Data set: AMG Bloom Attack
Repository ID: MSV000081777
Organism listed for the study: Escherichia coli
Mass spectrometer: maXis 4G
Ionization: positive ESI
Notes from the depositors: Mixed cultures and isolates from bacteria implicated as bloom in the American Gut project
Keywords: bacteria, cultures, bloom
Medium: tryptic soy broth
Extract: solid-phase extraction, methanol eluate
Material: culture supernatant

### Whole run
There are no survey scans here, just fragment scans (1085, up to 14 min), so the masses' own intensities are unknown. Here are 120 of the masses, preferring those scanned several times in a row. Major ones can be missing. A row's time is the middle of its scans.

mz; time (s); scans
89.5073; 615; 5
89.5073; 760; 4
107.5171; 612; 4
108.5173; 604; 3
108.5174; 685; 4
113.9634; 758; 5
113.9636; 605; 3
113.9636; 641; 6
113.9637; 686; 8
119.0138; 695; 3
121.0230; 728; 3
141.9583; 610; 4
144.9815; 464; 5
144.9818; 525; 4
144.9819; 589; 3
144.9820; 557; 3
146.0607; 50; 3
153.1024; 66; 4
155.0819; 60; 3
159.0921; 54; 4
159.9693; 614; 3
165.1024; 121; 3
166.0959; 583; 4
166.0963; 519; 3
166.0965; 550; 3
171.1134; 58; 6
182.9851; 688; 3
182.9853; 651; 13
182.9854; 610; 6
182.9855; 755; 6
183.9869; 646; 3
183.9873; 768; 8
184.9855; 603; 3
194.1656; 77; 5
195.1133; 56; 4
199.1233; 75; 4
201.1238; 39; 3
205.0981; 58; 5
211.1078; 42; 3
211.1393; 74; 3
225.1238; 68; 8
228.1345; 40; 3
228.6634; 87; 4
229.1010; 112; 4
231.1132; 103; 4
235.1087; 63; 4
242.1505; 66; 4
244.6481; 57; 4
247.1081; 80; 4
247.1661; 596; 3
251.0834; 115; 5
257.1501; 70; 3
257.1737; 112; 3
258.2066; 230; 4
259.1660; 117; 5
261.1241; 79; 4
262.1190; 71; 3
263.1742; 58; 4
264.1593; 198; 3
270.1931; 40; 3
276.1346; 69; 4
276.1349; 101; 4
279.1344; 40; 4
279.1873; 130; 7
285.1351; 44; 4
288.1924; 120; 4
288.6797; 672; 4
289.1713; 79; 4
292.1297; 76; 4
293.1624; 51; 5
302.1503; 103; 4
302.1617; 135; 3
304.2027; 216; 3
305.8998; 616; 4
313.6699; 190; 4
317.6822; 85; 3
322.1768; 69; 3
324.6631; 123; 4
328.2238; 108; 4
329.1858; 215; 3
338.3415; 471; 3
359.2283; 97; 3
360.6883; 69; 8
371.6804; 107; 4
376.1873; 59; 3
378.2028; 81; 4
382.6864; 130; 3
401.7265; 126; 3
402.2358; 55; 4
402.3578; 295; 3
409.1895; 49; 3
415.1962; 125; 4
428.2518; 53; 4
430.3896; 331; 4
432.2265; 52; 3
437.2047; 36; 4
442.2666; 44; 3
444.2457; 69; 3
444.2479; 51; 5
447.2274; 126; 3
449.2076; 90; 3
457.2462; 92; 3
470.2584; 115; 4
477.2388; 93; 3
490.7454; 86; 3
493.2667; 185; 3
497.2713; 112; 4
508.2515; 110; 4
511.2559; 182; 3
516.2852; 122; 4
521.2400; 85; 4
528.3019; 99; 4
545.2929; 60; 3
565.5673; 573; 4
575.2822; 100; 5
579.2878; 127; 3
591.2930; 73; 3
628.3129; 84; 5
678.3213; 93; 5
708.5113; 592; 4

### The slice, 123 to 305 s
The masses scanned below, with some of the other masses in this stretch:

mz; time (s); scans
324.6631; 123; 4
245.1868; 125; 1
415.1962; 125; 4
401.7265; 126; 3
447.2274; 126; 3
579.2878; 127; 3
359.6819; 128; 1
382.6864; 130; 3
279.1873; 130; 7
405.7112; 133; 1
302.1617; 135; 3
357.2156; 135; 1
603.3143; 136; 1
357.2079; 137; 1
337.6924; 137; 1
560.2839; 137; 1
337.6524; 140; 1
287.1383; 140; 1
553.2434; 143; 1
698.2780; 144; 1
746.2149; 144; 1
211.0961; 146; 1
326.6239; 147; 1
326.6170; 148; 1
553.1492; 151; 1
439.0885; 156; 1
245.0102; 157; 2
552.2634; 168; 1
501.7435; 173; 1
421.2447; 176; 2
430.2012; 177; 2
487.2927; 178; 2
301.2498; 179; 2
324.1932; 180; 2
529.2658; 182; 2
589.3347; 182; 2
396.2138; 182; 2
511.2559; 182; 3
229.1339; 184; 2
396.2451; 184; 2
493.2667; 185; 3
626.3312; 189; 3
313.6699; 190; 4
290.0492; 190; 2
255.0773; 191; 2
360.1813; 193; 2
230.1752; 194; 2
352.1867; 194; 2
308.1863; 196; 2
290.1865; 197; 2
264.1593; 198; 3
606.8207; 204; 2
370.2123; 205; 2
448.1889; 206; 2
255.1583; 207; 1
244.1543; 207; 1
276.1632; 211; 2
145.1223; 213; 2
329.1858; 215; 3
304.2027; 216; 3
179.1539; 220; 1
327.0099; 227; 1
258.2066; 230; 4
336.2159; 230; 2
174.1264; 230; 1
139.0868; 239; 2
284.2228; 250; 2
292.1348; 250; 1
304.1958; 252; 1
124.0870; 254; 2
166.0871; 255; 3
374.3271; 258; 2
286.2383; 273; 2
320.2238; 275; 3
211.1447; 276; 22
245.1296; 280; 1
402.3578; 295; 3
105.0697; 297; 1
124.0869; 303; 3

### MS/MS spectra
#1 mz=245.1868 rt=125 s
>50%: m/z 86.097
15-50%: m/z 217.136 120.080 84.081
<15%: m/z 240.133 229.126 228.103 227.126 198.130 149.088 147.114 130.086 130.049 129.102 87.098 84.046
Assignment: Ion C12H25N2O3+, likely [M+H]+ of C12H24N2O3; structure open. Class: Carboxylic acids and derivatives. This scan alone may not settle the call.

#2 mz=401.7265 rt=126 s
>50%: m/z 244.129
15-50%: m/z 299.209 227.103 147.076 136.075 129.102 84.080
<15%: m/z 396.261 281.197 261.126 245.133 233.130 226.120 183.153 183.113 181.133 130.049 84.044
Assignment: Small ions: 84.080 C5H10N+.

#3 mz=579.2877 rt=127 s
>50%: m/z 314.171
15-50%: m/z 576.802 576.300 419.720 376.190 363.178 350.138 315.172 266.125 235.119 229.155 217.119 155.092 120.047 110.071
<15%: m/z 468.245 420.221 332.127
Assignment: Ion C25H39N8O8+, likely [M+H]+ of C25H38N8O8; structure open.

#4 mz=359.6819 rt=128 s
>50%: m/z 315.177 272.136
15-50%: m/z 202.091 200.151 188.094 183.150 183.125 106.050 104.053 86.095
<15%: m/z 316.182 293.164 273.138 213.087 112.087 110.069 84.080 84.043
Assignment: Small ions: 106.050 C3H8NO3+, 86.095 C5H12N+, 84.080 C5H10N+.

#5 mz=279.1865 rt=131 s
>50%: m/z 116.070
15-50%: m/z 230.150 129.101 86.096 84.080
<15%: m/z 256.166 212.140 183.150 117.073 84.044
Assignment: Small ions: 116.070 C5H10NO2+, 86.096 C5H12N+, 84.080 C5H10N+.

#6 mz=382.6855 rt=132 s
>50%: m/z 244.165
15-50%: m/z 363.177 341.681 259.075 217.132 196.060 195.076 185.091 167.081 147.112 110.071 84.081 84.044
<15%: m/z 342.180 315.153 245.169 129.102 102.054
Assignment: Small ions: 102.054 C4H8NO2+, 84.081 C5H10N+.

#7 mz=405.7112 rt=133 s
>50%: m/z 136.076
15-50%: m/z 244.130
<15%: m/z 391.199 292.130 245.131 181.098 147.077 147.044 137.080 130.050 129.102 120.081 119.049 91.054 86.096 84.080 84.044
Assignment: Small ions: 120.081 C8H10N+, 86.096 C5H12N+, 84.080 C5H10N+.

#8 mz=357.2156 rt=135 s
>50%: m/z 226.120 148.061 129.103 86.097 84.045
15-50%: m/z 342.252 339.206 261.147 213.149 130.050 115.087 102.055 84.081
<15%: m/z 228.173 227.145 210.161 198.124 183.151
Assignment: Ion C16H29N4O5+, likely [M+H]+ of C16H28N4O5; structure open.

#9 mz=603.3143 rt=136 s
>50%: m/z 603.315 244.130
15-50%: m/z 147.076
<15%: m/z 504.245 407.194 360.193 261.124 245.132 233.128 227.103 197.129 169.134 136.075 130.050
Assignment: Likely CC(C)C(N)C(=O)N1CCCC1C(=O)NC(Cc1ccc(O)cc1)C(=O)N1CCCC1C(=O)NC(CCC(N)=O)C(=O)O or a close isomer (C29H42N6O8, [M+H]+). Class: Polypeptides.

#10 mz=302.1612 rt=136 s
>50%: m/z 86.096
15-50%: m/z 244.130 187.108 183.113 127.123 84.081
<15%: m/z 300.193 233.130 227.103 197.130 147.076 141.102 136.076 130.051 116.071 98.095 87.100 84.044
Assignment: Tentative formulas, best first: C15H20N5O2+ 0.48. Small ions: 127.123 C7H15N2+, 116.071 C5H10NO2+, 98.095 C6H12N+, 86.096 C5H12N+, 84.081 C5H10N+.

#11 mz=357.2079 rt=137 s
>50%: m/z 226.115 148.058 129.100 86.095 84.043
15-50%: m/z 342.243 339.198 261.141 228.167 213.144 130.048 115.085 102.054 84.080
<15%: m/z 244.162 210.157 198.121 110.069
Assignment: Precursor loses H2O to 339.198, C5H7NO3 to 228.167. Small ions: 102.054 C4H8NO2+, 86.095 C5H12N+, 84.080 C5H10N+.

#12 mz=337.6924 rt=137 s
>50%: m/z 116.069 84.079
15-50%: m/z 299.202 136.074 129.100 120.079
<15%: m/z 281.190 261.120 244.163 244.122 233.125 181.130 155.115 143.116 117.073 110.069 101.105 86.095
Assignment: Small ions: 86.095 C5H12N+, 84.079 C5H10N+.

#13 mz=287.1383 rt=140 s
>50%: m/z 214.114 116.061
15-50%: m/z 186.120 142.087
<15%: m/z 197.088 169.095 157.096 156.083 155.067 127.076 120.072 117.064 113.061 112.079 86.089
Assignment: Tentative composition C16H19N2O3+. Another ion of the same compound would help confirm this.

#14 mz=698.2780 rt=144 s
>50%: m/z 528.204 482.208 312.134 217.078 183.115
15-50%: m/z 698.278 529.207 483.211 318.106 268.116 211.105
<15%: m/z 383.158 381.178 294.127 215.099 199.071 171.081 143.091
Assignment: Unknown.

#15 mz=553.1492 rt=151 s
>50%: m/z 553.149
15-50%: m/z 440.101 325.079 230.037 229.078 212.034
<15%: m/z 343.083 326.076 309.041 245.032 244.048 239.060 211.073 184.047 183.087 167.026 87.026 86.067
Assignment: Tentative formulas, best first: C24H29N2O11S+ 0.09.

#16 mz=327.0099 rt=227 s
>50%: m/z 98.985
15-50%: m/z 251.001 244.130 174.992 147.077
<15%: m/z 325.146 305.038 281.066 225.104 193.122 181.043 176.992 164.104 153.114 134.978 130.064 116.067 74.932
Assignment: Ion C9H19Cl3O4P+, likely [M+H]+ of C9H18Cl3O4P; structure open.

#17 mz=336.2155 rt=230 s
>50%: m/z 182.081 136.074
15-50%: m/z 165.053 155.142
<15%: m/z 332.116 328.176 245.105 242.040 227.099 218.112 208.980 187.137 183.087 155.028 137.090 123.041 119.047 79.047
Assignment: Likely C10:0 N-Acyl Tyrosine, CCCCCCCCCC(=O)NC(Cc1ccc(O)cc1)C(=O)O or a close isomer (C19H29NO4, [M+H]+). Class: Carboxylic acids and derivatives.
Chance of each structure for C19H29NO4 [M+H]+:
- C10:0 N-Acyl Tyrosine, CCCCCCCCCC(=O)NC(Cc1ccc(O)cc1)C(=O)O (43%)
- none of these (57%)

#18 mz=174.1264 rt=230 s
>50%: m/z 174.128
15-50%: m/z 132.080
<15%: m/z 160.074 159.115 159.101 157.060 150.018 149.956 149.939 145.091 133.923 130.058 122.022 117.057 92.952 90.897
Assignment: Tentative composition C12H16N+. This scan alone may not settle the call.

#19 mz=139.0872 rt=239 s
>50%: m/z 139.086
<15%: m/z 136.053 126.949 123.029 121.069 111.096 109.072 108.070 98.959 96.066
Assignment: Tentative composition C7H11N2O+. This scan alone may not settle the call.

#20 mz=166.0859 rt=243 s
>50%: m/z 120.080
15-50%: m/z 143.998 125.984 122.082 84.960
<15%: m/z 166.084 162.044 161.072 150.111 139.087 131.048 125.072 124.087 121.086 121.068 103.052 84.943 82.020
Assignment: Composition C9H12NO2+; not identified further. This scan alone may not settle the call.

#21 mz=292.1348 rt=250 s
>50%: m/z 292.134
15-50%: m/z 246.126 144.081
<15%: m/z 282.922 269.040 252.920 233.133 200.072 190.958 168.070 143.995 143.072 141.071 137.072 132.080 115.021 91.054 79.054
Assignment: Tentative composition C19H18NO2+. This scan alone may not settle the call.

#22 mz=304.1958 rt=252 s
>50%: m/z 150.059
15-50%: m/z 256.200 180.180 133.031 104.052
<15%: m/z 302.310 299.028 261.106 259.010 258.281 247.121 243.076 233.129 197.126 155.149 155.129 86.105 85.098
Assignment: Tentatively 2-(decanoylamino)-4-methylsulfanylbutanoic acid, CCCCCCCCCC(=O)NC(CCSC)C(=O)O or a related isomer (C15H29NO3S, [M+H]+). Class: Carboxylic acids and derivatives.
Chance of each structure for C15H29NO3S [M+H]+:
- 2-(decanoylamino)-4-methylsulfanylbutanoic acid, CCCCCCCCCC(=O)NC(CCSC)C(=O)O (14%)
- none of these (86%)

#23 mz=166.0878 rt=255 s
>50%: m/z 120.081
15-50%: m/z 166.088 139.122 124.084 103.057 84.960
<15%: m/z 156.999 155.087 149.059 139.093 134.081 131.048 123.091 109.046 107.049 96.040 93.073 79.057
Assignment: Ion C9H12NO2+, likely [M+H]+ of C9H11NO2; structure open.

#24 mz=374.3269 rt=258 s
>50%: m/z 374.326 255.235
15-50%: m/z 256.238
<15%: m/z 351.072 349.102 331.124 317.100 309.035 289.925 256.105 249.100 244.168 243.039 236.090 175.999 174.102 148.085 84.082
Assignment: Tentative composition C21H44NO4+. This scan alone may not settle the call.

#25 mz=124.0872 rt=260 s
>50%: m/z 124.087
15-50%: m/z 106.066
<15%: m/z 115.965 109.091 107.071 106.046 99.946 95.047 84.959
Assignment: Tentative composition C6H10N3+. This scan alone may not settle the call.

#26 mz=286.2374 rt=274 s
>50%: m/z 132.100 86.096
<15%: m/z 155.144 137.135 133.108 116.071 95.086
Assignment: Composition C16H32NO3+; not identified further. This scan alone may not settle the call. Much of the strong signal is not assigned to this ion.

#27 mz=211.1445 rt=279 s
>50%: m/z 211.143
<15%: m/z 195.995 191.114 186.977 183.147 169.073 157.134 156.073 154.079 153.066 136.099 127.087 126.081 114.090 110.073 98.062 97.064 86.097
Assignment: Tentatively Cyclo(proline-leucine), CC(C)CC1NC(=O)C2CCCN2C1=O or a related isomer (C11H18N2O2, [M+H]+).

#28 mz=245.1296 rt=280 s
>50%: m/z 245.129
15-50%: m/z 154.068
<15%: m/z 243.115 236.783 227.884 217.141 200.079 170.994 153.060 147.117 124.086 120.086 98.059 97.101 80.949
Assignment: Tentative composition C14H17N2O2+. This scan alone may not settle the call.

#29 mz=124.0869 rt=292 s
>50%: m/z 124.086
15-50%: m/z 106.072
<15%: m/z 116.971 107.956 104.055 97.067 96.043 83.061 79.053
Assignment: Tentative composition C6H10N3+.

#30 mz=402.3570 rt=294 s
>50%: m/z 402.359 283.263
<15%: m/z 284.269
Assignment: Likely 2-hexadecanoyloxyethyl-bis(2-hydroxyethyl)-methylazanium, CCCCCCCCCCCCCCCC(=O)OCC[N+](C)(CCO)CCO or a close isomer (C23H48NO4, [M]+).

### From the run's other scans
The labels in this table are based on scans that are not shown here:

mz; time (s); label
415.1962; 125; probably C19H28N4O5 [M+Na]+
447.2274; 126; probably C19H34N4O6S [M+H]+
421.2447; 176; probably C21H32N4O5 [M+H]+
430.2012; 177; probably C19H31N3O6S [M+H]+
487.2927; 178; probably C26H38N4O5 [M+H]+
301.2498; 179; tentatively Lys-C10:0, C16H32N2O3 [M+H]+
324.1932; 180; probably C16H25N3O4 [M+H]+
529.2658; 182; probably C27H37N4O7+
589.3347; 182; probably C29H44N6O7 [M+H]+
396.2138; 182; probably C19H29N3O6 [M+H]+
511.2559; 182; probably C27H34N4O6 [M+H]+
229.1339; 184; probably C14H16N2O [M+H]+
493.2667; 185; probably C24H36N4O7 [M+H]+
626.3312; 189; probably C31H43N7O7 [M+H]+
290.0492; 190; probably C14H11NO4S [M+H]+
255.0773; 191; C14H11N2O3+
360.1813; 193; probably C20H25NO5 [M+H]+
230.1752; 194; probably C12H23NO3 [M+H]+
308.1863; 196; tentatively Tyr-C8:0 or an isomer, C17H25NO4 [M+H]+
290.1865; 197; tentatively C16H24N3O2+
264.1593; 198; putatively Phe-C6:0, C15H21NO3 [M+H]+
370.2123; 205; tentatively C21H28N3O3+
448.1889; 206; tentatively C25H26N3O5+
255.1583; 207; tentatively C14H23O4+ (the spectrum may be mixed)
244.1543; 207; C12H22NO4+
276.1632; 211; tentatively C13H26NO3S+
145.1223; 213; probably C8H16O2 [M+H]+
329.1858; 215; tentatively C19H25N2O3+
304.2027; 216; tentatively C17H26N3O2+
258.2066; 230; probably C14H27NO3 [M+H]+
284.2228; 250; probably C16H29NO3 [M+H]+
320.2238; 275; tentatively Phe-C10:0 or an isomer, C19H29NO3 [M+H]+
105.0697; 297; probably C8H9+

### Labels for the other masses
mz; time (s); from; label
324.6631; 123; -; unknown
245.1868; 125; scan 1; probably C12H24N2O3 [M+H]+
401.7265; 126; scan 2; unknown
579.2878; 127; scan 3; probably C25H38N8O8 [M+H]+
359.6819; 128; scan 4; unknown
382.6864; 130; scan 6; unknown
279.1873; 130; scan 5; unknown
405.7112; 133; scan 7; unknown
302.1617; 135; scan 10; unknown
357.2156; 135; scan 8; probably C16H28N4O5 [M+H]+
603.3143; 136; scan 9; likely CC(C)C(N)C(=O)N1CCCC1C(=O)NC(Cc1ccc(O)cc1)C(=O)N1CCCC1C(=O)NC(CCC(N)=O)C(=O)O or an isomer, C29H42N6O8 [M+H]+
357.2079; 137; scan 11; unknown
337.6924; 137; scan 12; unknown
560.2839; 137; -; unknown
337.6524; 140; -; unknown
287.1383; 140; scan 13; tentatively C16H19N2O3+
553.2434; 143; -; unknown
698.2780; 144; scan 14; unknown
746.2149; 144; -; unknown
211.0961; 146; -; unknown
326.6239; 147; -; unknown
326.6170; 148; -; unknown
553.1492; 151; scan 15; unknown
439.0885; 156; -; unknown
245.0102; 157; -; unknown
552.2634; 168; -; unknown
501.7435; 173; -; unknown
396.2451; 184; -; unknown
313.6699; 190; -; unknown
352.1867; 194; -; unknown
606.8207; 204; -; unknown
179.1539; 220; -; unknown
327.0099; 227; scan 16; probably C9H18Cl3O4P [M+H]+
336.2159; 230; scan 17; likely C10:0 N-Acyl Tyrosine or an isomer, C19H29NO4 [M+H]+
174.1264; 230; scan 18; tentatively C12H16N+
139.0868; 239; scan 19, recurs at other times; tentatively C7H11N2O+ (perhaps background, or a peak's tail)
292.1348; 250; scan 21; tentatively C19H18NO2+
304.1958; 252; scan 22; tentatively 2-(decanoylamino)-4-methylsulfanylbutanoic acid or an isomer, C15H29NO3S [M+H]+
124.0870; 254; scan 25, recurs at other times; tentatively C6H10N3+ (perhaps background, or a peak's tail)
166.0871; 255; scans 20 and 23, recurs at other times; probably C9H11NO2 [M+H]+ (perhaps background, or a peak's tail)
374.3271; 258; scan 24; tentatively C21H44NO4+
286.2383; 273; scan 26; probably C16H32NO3+ (the spectrum may be mixed)
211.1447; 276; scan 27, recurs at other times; tentatively Cyclo(proline-leucine) or an isomer, C11H18N2O2 [M+H]+ (perhaps background, or a peak's tail)
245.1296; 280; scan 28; tentatively C14H17N2O2+
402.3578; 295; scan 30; likely 2-hexadecanoyloxyethyl-bis(2-hydroxyethyl)-methylazanium or an isomer, C23H48NO4 [M]+, usually a lab contaminant
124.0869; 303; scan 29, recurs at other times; tentatively C6H10N3+ (perhaps background, or a peak's tail)